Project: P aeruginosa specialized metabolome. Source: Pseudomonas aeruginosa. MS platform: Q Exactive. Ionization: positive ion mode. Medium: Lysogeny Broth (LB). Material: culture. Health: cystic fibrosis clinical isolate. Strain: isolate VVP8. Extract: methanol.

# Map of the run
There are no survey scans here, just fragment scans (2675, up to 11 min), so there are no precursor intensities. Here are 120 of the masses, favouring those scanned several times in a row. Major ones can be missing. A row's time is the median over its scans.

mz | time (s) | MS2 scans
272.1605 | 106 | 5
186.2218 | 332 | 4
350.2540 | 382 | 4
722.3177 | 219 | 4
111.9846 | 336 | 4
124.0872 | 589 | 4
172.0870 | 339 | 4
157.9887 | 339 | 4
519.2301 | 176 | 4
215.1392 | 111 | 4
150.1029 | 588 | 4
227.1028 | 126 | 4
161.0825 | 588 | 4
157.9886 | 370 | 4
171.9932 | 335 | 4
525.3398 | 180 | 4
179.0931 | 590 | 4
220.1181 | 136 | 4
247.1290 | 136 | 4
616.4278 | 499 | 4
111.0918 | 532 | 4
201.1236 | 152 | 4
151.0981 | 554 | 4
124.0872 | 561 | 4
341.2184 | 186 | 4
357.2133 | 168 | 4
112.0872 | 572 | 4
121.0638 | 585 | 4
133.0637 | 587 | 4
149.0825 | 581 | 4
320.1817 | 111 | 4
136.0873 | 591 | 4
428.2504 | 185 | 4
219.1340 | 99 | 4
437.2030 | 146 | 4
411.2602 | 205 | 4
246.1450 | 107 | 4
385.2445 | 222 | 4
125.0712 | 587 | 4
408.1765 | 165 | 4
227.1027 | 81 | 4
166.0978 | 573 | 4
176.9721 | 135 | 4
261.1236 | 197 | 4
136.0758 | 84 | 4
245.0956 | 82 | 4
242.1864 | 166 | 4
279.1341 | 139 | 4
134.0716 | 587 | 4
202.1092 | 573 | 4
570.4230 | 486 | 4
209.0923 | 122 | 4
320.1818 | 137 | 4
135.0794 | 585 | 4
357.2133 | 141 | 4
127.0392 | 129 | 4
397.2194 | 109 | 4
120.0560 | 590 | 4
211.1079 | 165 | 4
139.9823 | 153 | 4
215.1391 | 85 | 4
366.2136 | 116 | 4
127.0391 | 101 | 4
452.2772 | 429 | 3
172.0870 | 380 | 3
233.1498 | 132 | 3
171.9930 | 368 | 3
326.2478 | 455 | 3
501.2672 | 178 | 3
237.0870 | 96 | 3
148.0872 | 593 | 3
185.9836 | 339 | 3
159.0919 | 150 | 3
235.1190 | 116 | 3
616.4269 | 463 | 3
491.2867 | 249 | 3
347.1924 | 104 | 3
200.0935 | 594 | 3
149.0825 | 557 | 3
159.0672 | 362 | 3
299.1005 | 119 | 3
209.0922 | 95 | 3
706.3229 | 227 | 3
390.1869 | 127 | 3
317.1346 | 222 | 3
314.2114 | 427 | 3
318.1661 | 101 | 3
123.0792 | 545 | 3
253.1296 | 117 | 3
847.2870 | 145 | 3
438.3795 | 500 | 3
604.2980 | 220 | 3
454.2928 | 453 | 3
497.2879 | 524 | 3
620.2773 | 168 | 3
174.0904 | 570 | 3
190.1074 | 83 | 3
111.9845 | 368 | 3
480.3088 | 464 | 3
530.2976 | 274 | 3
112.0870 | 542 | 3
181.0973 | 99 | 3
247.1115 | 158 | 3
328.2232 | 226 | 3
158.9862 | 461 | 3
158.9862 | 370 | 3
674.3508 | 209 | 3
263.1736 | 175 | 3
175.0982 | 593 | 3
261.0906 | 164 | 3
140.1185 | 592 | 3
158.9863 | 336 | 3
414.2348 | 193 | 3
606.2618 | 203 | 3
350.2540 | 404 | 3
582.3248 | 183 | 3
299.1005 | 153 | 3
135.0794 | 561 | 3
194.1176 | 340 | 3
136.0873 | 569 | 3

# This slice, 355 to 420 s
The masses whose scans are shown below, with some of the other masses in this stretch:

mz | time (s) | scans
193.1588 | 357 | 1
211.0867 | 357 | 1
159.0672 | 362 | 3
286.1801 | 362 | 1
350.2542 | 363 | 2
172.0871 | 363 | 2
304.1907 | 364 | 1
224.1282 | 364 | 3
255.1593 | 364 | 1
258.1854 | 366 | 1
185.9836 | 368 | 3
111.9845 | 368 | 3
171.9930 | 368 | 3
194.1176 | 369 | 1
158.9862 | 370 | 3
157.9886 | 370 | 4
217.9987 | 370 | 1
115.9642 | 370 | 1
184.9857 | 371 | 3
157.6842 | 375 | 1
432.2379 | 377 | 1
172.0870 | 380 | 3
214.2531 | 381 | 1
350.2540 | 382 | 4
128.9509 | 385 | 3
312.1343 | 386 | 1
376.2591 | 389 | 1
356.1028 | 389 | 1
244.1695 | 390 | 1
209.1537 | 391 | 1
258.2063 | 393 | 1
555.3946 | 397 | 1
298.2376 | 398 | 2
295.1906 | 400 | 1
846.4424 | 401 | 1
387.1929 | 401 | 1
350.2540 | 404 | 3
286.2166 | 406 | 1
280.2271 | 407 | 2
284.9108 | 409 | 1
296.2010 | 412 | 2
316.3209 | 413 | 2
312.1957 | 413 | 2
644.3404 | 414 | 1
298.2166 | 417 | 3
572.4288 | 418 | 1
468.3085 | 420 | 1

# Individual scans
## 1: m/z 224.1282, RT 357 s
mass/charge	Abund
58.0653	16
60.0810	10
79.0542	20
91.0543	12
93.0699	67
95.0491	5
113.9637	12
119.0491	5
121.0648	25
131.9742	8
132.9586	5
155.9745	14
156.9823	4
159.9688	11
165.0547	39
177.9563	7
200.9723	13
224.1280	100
The ion is C12H18NO3+.
Peak assignments:
  224.1280 = C12H18NO3+ precursor
  165.0547 = C9H9O3+ (loss of C3H9N)
  121.0648 = C8H9O+ (loss of C4H9NO2)
  119.0491 = C8H7O+ (loss of C4H11NO2)
  95.0491 = C6H7O+ (loss of C6H11NO2)
  93.0699 = C7H9+ (loss of C5H9NO3)
  91.0543 = C7H7+ (loss of C5H11NO3)
  79.0542 = C6H7+ (loss of C6H11NO3)
  60.0810 = C3H10N+ (loss of C9H8O3)
  58.0653 = C3H8N+ (loss of C9H10O3)

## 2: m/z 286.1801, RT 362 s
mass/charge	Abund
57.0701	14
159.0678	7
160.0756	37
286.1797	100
The ion is C18H24NO2+.
Peak assignments:
  286.1797 = C18H24NO2+ precursor
  160.0756 = C10H10NO+ (loss of C8H14O)
  159.0678 = C10H9NO+•
  57.0701 = C4H9+

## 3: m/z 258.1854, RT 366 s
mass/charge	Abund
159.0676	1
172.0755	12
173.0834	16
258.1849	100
Likely formula C17H23NO ([M+H]+, ion C17H24NO+).
Ranked candidates for C17H23NO [M+H]+:
  Schinifoline, CCCCCCCc1cc(=O)c2ccccc2n1C: 0.28
  3-heptyl-2-methyl-1H-quinolin-4-one, CCCCCCCc1c(C)[nH]c2ccccc2c1=O: 0.10
  2-(4-methylheptyl)-1H-quinolin-4-one, CCCC(C)CCCc1cc(=O)c2ccccc2[nH]1: 0.05
  HMHQ, CCCCCCCc1[nH]c2ccccc2c(=O)c1C: 0.04
  other: 0.53
Peak assignments:
  258.1849 = C17H24NO+ precursor
  173.0834 = C11H11NO+•
  172.0755 = C11H10NO+ (loss of C6H14)

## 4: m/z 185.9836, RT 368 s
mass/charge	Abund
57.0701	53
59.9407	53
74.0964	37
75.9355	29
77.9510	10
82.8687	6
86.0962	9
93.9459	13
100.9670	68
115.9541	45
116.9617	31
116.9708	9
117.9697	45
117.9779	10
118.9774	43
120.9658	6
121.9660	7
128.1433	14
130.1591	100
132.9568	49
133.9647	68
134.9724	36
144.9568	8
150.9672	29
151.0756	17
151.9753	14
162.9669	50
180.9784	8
Likely inorganic or metal-containing ion.

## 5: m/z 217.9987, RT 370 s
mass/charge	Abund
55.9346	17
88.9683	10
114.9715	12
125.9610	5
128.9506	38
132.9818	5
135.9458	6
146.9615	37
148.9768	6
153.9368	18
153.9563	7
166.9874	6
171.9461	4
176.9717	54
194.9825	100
Likely inorganic or metal-containing ion.

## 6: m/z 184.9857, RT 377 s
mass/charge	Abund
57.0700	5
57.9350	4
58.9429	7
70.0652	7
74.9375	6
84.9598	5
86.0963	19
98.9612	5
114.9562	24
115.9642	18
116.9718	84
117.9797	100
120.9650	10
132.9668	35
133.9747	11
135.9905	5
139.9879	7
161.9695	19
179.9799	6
Likely inorganic or metal-containing ion.

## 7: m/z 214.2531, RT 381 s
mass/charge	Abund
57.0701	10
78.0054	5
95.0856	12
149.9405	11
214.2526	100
The ion is C14H32N+.

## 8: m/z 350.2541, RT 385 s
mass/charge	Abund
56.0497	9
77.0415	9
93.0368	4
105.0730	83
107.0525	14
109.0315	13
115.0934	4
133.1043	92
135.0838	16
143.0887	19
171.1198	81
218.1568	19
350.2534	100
By mass alone: 56.0497 C3H6N+. Tentative formulas, best first: C18H40NOS2+ 0.10.

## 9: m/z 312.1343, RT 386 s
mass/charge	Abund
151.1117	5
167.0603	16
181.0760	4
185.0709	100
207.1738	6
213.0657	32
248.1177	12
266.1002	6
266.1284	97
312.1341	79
Tentatively CC(C)C(NC(=O)c1cc2c(cn1)[nH]c1ccccc12)C(=O)O (C17H17N3O3, [M+H]+).
Ranked candidates for C17H17N3O3 [M+H]+:
  CC(C)C(NC(=O)c1cc2c(cn1)[nH]c1ccccc12)C(=O)O: 0.55
  CC(C)C(NC(=O)c1nccc2c1[nH]c1ccccc12)C(=O)O (in silico): 0.05
  other: 0.40
Peak assignments:
  312.1341 = C17H18N3O3+ precursor
  266.1284 = C16H16N3O+ (loss of CH2O2)
  248.1177 = C16H14N3+ (loss of CH2O2 + H2O)
  213.0657 = C12H9N2O2+ (loss of C5H9NO)
  185.0709 = C11H9N2O+ (loss of C6H9NO2)
  181.0760 = C12H9N2+ (loss of C5H9NO3)
  167.0603 = C11H7N2+ (loss of C6H11NO3)

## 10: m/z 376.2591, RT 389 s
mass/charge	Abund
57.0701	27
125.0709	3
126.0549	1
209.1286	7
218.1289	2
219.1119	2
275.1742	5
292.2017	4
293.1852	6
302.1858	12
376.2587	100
[M+H]+ of C21H33N3O3, probably CC(C)(C)C(=O)Nc1cc(NC(=O)C(C)(C)C)cc(NC(=O)C(C)(C)C)c1.
Ranked candidates for C21H33N3O3 [M+H]+:
  CC(C)(C)C(=O)Nc1cc(NC(=O)C(C)(C)C)cc(NC(=O)C(C)(C)C)c1: 0.75
  other: 0.25
Peak assignments:
  376.2587 = C21H34N3O3+ precursor
  302.1858 = C17H24N3O2+ (loss of C4H10O)
  293.1852 = C16H25N2O3+ (loss of C5H9N)
  292.2017 = C16H26N3O2+ (piece *Nc1cc(NC(=O)C(C)(C)C)cc(NC(=O)C(C)(C)C)c1)
  219.1119 = C12H15N2O2+ (loss of C9H19NO)
  218.1289 = C12H16N3O+ (loss of C9H18O2)
  209.1286 = C11H17N2O2+ (loss of C10H17NO)
  126.0549 = C6H8NO2+
  125.0709 = C6H9N2O+
  57.0701 = C4H9+ (piece *C(C)(C)C)

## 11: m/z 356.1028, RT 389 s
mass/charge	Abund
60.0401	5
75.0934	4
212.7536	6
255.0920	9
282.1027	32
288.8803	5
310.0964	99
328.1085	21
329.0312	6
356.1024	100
[M+H]+ of C21H13N3O3, probably Pityriacitrin B, O=C(O)c1cc2c([nH]c3ccccc32)c(C(=O)c2c[nH]c3ccccc23)n1. Class: Harmala alkaloids.
Ranked candidates for C21H13N3O3 [M+H]+:
  Pityriacitrin B, O=C(O)c1cc2c([nH]c3ccccc32)c(C(=O)c2c[nH]c3ccccc23)n1: 0.73
  other: 0.27
Peak assignments:
  356.1024 = C21H14N3O3+ precursor
  328.1085 = C20H14N3O2+ (loss of CO)
  310.0964 = C20H12N3O+ (loss of CH2O2)
  282.1027 = C19H12N3+ (loss of C2H2O3)
  255.0920 = C18H11N2+ (loss of C3H3NO3)

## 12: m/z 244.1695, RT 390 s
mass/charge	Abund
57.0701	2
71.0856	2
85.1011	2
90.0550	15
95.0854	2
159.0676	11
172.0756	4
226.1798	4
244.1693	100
Likely formula C16H21NO ([M+H]+, ion C16H22NO+).
Ranked candidates for C16H21NO [M+H]+:
  HHQ, CCCCCCCc1cc(=O)c2ccccc2[nH]1: 0.44
  other: 0.56
Peak assignments:
  244.1693 = C16H22NO+ precursor
  172.0756 = C11H10NO+ (loss of C5H12)
  159.0676 = C10H9NO+•
  95.0854 = C7H11+ (loss of C9H11NO)
  85.1011 = C6H13+ (loss of C10H9NO)
  71.0856 = C5H11+ (loss of C11H11NO)
  57.0701 = C4H9+ (loss of C12H13NO)

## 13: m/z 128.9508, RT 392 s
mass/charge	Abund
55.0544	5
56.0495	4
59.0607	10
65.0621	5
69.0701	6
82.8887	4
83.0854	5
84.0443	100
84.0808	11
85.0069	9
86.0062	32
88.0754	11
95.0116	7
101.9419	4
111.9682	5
Not annotated.

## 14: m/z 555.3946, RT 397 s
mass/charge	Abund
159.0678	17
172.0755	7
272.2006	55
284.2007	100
Ion formula probably C37H51N2O2+.
Peak assignments:
  284.2007 = C19H26NO+
  272.2006 = C18H26NO+
  172.0755 = C11H10NO+
  159.0678 = C10H9NO+•

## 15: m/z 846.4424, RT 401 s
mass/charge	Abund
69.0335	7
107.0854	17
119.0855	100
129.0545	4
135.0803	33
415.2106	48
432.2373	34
By mass alone: 135.0803 C9H11O+, 119.0855 C9H11+, 107.0854 C8H11+, 69.0335 C4H5O+.

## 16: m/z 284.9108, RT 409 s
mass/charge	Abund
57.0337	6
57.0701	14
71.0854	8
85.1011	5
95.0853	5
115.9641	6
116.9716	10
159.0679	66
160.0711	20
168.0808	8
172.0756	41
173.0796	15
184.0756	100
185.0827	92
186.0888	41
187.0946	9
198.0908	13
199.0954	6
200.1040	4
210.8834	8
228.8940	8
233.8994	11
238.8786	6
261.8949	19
Likely inorganic or metal-containing ion. A better scan would help confirm this.

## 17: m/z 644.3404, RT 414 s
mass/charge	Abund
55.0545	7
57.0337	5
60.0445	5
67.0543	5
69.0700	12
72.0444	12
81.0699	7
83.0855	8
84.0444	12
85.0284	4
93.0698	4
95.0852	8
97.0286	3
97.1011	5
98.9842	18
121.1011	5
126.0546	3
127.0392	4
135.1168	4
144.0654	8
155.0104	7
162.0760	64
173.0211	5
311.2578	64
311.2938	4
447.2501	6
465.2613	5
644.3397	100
By mass alone: 162.0760 C6H12NO4+, 144.0654 C6H10NO3+, 135.1168 C10H15+, 127.0392 C6H7O3+, 121.1011 C9H13+, 97.1011 C7H13+, 95.0852 C7H11+, 93.0698 C7H9+, 85.0284 C4H5O2+, 84.0444 C4H6NO+, 83.0855 C6H11+, 81.0699 C6H9+, 72.0444 C3H6NO+, 69.0700 C5H9+, 67.0543 C5H7+, 60.0445 C2H6NO+, 57.0337 C3H5O+, 55.0545 C4H7+. Commonly read as 84.0444 (glutamate or glutamine fragment), though other structures fit. Tentative formulas, best first: C28H55NO13P+ 0.28; C33H51NNaO10+ 0.08.

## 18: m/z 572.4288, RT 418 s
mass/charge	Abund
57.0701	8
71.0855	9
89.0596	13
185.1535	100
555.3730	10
By mass alone: 89.0596 C4H9O2+, 71.0855 C5H11+, 57.0701 C4H9+. Tentative formulas, best first: C28H63NO8P+ 0.09.

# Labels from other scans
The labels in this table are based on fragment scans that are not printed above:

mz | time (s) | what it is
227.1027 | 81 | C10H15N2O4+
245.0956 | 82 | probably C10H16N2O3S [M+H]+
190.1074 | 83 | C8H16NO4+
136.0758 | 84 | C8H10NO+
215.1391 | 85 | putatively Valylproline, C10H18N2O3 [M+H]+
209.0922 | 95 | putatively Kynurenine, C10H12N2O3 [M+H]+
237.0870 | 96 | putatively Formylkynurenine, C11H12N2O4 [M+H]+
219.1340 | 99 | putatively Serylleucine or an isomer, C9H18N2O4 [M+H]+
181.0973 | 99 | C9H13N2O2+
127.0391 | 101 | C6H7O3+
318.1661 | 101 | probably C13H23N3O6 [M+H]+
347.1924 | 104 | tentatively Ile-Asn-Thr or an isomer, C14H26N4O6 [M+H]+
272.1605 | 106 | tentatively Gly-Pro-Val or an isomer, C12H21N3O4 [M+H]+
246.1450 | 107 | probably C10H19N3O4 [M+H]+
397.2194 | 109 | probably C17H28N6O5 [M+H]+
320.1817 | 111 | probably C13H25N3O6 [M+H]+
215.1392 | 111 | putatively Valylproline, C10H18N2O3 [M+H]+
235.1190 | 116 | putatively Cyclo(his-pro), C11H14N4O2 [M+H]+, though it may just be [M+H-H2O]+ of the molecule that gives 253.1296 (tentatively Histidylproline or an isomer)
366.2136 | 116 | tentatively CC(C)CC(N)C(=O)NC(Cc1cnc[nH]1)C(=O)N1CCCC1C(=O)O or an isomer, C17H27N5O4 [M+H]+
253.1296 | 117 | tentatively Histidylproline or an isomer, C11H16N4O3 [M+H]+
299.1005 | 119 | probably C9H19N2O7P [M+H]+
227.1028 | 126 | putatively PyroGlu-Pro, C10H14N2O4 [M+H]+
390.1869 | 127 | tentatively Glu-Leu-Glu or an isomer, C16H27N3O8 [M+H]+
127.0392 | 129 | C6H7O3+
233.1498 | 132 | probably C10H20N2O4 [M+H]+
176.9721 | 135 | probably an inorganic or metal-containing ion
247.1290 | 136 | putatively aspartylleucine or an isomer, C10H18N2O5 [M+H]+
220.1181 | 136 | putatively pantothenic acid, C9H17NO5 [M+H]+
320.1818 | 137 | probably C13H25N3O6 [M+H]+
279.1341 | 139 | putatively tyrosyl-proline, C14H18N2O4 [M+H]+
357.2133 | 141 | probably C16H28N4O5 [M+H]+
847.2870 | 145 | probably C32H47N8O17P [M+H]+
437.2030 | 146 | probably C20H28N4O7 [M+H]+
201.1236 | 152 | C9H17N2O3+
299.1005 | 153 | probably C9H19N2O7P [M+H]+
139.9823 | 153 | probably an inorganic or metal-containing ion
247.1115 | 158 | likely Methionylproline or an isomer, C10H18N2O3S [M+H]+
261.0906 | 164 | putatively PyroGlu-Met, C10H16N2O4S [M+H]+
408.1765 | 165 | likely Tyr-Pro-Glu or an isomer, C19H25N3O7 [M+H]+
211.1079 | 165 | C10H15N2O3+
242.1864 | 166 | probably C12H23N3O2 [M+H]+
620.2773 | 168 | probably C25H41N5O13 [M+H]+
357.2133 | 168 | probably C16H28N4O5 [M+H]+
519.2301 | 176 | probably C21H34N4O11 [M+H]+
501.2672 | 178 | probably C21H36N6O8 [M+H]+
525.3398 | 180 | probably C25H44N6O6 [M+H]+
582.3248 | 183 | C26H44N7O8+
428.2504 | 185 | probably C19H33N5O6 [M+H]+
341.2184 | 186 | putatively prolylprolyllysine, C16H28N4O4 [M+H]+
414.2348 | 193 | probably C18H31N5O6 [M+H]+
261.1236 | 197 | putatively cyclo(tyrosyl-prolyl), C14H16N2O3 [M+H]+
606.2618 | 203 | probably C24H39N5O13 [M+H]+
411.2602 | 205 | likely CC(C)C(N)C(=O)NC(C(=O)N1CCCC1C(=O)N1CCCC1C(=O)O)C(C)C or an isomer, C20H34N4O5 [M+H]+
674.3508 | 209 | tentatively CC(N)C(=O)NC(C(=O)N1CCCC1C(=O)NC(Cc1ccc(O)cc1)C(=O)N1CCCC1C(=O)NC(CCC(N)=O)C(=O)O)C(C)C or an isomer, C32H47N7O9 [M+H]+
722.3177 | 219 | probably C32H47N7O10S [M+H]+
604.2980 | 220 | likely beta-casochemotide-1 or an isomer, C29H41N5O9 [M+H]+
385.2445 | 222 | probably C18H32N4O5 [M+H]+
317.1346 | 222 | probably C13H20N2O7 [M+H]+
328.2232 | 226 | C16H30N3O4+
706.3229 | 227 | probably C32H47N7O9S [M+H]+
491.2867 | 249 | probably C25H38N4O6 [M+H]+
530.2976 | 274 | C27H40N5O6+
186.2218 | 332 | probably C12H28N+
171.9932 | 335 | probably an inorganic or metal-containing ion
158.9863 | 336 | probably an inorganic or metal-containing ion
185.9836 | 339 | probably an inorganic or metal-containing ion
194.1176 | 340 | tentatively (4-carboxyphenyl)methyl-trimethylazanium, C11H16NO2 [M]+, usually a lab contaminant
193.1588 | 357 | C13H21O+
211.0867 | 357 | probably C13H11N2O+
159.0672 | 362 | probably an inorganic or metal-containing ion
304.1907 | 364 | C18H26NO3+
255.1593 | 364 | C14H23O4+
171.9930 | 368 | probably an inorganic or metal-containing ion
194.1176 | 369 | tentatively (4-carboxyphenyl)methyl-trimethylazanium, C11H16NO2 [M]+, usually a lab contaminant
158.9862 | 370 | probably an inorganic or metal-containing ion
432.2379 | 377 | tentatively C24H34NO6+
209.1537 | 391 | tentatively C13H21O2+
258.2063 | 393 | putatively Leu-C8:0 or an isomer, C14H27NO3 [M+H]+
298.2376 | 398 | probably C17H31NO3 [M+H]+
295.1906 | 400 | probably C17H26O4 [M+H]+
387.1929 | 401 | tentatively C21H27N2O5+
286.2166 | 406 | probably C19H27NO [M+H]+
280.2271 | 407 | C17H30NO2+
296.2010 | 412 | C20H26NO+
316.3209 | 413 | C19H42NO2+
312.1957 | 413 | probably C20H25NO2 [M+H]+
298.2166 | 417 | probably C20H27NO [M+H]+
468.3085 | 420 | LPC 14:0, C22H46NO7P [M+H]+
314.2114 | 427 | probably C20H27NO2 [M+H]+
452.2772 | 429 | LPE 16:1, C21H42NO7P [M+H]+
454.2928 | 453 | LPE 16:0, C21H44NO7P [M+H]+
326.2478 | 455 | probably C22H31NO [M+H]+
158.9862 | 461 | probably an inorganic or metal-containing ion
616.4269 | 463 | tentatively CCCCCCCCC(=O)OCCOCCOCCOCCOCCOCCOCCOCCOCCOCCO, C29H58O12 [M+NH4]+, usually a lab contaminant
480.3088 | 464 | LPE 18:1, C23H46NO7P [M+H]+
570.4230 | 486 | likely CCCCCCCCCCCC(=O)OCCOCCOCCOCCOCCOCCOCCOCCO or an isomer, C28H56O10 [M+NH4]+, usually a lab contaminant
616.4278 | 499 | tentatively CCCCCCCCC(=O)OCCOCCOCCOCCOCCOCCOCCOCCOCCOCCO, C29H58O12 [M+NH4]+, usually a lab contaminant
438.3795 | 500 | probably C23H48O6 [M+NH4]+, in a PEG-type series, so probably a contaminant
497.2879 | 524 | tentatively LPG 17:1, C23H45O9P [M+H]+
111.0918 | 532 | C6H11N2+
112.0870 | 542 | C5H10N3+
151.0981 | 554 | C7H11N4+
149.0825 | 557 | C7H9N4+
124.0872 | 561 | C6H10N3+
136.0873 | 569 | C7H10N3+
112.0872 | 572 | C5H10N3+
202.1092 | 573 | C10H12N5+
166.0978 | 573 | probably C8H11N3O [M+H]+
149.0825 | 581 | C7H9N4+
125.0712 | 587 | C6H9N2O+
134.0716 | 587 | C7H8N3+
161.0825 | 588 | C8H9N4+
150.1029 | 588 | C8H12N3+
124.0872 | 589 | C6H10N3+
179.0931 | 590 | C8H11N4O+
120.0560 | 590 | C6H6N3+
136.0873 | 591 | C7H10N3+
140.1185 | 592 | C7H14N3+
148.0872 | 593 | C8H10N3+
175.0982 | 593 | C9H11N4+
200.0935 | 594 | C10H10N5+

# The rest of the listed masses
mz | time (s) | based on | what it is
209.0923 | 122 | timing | probably [M+H-H2O]+ of the molecule that gives 227.1028 (putatively PyroGlu-Pro)
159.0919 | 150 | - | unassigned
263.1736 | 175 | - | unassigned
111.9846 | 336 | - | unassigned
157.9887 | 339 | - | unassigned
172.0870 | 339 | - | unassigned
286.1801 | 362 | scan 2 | C18H24NO2+
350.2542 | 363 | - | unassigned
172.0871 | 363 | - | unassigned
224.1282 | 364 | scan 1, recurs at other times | C12H18NO3+ (perhaps background, or a peak's tail)
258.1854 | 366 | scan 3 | probably C17H23NO [M+H]+
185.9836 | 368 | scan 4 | probably an inorganic or metal-containing ion
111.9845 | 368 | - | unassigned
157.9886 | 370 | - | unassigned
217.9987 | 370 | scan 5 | probably an inorganic or metal-containing ion
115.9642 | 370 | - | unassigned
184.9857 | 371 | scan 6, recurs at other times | probably an inorganic or metal-containing ion (perhaps background, or a peak's tail)
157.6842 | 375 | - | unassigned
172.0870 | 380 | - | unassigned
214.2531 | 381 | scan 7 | probably C14H32N+
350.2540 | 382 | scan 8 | unassigned
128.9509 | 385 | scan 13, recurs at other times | unassigned (perhaps background, or a peak's tail)
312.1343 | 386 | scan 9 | tentatively CC(C)C(NC(=O)c1cc2c(cn1)[nH]c1ccccc12)C(=O)O, C17H17N3O3 [M+H]+
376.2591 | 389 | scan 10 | likely CC(C)(C)C(=O)Nc1cc(NC(=O)C(C)(C)C)cc(NC(=O)C(C)(C)C)c1, C21H33N3O3 [M+H]+, usually a lab contaminant
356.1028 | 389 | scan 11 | likely Pityriacitrin B, C21H13N3O3 [M+H]+
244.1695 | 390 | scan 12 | probably C16H21NO [M+H]+
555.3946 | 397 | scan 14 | tentatively C37H51N2O2+
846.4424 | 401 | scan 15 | unassigned
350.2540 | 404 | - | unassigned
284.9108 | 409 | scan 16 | probably an inorganic or metal-containing ion
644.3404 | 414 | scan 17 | unassigned
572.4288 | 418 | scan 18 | unassigned
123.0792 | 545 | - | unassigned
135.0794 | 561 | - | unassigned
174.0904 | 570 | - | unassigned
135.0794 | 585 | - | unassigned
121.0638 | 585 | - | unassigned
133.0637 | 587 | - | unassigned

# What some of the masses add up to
- At 126 s, 2 masses probably come from one molecule, putatively PyroGlu-Pro (C10H14N2O4): 227.1028 [M+H]+ and 209.0923 [M+H-H2O]+.